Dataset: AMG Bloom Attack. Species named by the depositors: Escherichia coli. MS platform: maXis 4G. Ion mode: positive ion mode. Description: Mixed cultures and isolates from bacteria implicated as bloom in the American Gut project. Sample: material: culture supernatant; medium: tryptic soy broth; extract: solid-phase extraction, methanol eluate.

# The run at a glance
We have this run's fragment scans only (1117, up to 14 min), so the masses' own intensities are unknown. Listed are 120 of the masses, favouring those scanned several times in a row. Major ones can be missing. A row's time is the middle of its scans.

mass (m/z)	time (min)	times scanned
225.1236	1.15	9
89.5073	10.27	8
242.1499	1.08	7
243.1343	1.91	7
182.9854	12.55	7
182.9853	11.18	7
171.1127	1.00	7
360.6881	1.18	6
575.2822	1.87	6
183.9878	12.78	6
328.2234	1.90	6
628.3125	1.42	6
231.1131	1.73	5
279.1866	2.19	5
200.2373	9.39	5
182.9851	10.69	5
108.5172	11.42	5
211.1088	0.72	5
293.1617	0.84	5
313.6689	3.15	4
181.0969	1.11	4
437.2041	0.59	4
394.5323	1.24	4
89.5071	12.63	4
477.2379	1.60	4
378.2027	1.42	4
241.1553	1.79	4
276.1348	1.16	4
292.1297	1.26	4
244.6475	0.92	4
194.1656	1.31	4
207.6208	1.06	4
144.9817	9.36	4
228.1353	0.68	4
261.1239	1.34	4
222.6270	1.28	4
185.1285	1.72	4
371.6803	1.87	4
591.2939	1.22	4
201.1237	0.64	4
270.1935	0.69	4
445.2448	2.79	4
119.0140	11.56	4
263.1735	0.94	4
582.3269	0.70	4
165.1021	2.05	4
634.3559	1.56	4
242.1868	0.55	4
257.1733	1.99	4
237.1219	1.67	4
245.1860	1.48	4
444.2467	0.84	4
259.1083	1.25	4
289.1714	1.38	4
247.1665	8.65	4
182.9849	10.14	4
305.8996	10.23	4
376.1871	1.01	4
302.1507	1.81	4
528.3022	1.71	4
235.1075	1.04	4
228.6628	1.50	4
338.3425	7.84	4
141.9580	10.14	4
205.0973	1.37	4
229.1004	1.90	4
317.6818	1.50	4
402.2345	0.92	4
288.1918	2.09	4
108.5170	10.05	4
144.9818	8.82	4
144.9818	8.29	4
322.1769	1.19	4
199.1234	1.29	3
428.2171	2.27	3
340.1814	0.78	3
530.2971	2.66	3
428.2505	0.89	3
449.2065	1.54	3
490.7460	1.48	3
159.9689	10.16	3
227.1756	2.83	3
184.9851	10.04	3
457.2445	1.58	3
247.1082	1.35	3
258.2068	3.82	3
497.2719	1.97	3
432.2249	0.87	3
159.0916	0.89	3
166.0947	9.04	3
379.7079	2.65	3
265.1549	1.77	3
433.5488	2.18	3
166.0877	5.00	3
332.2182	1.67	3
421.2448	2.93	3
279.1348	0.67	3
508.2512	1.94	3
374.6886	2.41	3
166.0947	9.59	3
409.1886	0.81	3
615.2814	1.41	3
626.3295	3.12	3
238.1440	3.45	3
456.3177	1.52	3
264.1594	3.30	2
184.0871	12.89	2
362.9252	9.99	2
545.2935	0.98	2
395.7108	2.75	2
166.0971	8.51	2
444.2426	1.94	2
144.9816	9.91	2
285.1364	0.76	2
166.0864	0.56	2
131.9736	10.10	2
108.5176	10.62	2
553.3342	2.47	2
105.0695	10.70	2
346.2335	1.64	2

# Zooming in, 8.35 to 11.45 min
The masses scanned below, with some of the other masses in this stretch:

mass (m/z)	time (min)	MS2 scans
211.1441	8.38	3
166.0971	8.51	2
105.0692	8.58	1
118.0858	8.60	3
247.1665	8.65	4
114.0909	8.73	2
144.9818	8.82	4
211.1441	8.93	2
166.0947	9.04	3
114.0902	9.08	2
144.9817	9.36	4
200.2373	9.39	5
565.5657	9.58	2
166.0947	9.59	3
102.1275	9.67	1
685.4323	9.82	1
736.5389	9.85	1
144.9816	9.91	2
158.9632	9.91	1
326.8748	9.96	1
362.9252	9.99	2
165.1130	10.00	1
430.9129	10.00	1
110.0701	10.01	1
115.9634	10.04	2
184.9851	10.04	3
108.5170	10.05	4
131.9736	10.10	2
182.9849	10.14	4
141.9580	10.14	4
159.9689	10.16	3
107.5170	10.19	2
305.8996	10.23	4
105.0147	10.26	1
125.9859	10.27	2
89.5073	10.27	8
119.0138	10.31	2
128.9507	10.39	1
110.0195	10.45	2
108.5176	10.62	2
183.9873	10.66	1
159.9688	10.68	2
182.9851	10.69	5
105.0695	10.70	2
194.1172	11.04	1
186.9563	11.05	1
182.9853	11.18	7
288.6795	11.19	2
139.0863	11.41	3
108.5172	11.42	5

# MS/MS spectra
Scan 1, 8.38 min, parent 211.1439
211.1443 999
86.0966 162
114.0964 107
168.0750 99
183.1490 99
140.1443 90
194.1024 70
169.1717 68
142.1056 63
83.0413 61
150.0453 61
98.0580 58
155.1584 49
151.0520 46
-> Best ion formula, uncertain: C11H19N2O2+.

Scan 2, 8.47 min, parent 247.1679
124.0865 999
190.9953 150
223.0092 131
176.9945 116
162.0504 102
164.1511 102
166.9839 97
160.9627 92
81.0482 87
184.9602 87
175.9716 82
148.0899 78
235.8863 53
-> Composition C12H19N6+; not identified further. This scan alone may not settle the call. Confidence 0.97.
Fragment ions: 124.0865 C6H10N3+

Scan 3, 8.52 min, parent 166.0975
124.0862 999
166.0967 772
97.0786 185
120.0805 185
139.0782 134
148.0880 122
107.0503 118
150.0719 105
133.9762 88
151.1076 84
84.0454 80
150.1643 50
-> Ion C8H12N3O+, likely [M+H]+ of C8H11N3O; structure open. This scan alone may not settle the call. Confidence 0.79.
Fragment ions: 84.0454 C4H6NO+ loss of C4H6N2; 107.0503 C7H7O+ loss of CH5N3; 124.0862 C6H10N3+ loss of C2H2O; 148.0880 C8H10N3+ loss of H2O; 166.0967 C8H12N3O+ (precursor)
Possible structures for C8H11N3O [M+H]+ (probability): N-(2,5-dimethylpyrimidin-4-yl)acetamide, CC(=O)Nc1nc(C)ncc1C (in silico) 0.07; CC(=O)Nc1cnc(C)nc1C (in silico) 0.03; CC(=O)Nc1nc(C)cnc1C (in silico) 0.03; not listed 0.87

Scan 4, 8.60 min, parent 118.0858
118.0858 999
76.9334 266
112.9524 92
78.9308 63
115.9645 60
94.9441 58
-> Likely inorganic or metal-containing ion. Confidence 0.80.

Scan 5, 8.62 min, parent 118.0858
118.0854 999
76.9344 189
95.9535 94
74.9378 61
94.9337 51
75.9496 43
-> Best ion formula, uncertain: C5H12NO2+.

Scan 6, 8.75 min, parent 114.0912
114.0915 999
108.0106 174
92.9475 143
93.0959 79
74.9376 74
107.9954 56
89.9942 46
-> Best ion formula, uncertain: C6H12NO+.

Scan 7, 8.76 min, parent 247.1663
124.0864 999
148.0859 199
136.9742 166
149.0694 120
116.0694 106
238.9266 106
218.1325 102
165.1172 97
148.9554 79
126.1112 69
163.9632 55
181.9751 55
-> Best ion formula, uncertain: C12H19N6+. This scan alone may not settle the call. Confidence 0.90.
Fragment ions: 124.0864 C6H10N3+; 148.0859 C8H10N3+ loss of C4H9N3

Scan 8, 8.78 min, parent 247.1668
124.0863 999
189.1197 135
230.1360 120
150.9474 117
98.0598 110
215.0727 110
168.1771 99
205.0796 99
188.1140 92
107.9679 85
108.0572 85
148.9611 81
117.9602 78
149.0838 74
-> Composition C12H19N6+; not identified further. This scan alone may not settle the call. Confidence 0.97.
Fragment ions: 124.0863 C6H10N3+

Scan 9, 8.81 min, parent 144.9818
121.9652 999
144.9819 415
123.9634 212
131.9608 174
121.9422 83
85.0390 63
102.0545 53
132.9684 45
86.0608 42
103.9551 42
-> Likely inorganic or metal-containing ion. Confidence 0.80.

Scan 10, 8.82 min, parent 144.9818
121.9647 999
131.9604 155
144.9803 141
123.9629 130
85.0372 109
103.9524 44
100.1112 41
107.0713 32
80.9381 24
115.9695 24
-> Likely inorganic or metal-containing ion. Confidence 0.80.

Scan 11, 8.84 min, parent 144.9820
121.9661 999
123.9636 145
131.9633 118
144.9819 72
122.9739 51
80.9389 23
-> Likely inorganic or metal-containing ion. Confidence 0.80.

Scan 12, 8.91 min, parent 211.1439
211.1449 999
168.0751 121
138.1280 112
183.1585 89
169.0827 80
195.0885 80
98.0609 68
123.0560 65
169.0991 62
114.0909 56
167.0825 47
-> Composition C11H19N2O2+; not identified further. This scan alone may not settle the call.

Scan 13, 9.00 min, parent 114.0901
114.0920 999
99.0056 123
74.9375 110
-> Composition C6H12NO+; not identified further. This scan alone may not settle the call.

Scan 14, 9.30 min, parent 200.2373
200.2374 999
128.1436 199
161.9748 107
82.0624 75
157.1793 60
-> Composition C13H30N+; not identified further.

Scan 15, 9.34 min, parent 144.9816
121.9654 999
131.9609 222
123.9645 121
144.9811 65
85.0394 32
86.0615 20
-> Likely inorganic or metal-containing ion. Confidence 0.80.

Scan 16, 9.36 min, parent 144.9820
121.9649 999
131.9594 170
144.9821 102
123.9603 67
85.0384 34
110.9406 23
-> Likely inorganic or metal-containing ion. Confidence 0.80.

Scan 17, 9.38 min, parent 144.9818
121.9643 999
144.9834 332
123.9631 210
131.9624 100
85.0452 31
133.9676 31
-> Likely inorganic or metal-containing ion. Confidence 0.80.

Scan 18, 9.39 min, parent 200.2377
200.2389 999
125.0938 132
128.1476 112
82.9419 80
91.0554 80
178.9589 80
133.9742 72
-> Best ion formula, uncertain: C13H30N+. This scan alone may not settle the call.

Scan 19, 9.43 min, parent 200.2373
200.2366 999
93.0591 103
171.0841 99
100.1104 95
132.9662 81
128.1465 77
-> Best ion formula, uncertain: C13H30N+.

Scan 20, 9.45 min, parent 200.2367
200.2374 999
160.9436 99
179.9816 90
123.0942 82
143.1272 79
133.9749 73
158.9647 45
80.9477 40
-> Best ion formula, uncertain: C13H30N+. This scan alone may not settle the call.

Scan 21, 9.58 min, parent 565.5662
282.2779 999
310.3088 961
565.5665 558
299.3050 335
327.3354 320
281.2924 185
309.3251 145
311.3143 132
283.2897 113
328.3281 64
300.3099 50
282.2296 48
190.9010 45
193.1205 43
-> Likely N-[2-(hexadecanoylamino)ethyl]octadecanamide, CCCCCCCCCCCCCCCCCC(=O)NCCNC(=O)CCCCCCCCCCCCCCC or a close isomer (C36H72N2O2, [M+H]+). Confidence 0.71.
Fragment ions: 193.1205 C12H17O2+; 281.2924 C18H37N2+; 282.2779 C18H36NO+; 299.3050 C18H39N2O+; 309.3251 C20H41N2+; 310.3088 C20H40NO+; 327.3354 C20H43N2O+; 565.5665 C36H73N2O2+ (precursor)

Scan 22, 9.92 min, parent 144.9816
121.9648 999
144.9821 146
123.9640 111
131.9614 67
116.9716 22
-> Likely inorganic or metal-containing ion. Confidence 0.80.

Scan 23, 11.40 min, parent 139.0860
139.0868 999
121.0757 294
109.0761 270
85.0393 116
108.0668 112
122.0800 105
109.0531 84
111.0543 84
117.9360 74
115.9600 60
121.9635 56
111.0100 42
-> Ion C7H11N2O+, likely [M+H]+ of C7H10N2O; structure open. Confidence 0.80.
Fragment ions: 85.0393 C3H5N2O+ loss of C4H6; 109.0761 C6H9N2+ loss of CH2O; 111.0543 C5H7N2O+ loss of C2H4; 121.0757 C7H9N2+ loss of H2O; 139.0868 C7H11N2O+ (precursor)

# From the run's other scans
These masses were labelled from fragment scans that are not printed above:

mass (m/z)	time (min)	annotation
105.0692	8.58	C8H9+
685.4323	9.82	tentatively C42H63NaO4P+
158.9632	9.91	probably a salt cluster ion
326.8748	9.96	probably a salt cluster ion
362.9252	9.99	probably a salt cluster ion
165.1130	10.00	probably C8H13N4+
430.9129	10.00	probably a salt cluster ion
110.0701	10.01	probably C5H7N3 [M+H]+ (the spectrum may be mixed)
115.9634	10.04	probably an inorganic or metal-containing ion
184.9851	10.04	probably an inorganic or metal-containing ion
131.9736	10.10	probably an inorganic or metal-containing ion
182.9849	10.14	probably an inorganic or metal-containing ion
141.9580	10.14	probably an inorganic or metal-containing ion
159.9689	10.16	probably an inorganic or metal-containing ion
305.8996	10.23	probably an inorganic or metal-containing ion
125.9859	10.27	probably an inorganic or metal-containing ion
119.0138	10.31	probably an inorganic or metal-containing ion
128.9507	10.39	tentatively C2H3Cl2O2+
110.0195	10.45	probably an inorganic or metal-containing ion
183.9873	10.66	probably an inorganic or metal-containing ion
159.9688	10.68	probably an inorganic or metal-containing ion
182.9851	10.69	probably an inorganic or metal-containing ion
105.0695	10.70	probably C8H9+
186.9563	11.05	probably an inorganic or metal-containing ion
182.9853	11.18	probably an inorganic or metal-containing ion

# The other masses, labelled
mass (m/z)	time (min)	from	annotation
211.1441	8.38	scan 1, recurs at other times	tentatively C11H19N2O2+ (perhaps background, or a peak's tail)
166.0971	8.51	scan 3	probably C8H11N3O [M+H]+
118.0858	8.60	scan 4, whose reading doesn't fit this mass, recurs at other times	unlabelled (perhaps background, or a peak's tail)
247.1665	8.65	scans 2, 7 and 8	probably C12H19N6+
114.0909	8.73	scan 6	tentatively C6H12NO+
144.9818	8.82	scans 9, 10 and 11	probably an inorganic or metal-containing ion
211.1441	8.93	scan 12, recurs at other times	probably C11H19N2O2+ (perhaps background, or a peak's tail)
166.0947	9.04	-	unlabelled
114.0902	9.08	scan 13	probably C6H12NO+
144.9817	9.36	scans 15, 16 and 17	probably an inorganic or metal-containing ion
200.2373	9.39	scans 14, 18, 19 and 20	probably C13H30N+
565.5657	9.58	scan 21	likely N-[2-(hexadecanoylamino)ethyl]octadecanamide or an isomer, C36H72N2O2 [M+H]+, usually a lab contaminant
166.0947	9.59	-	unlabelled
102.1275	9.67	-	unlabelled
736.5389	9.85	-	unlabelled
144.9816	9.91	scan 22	probably an inorganic or metal-containing ion
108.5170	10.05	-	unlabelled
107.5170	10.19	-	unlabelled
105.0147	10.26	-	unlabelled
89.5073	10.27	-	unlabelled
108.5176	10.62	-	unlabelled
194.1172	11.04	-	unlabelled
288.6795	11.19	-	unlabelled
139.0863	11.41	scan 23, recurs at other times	probably C7H10N2O [M+H]+ (perhaps background, or a peak's tail)
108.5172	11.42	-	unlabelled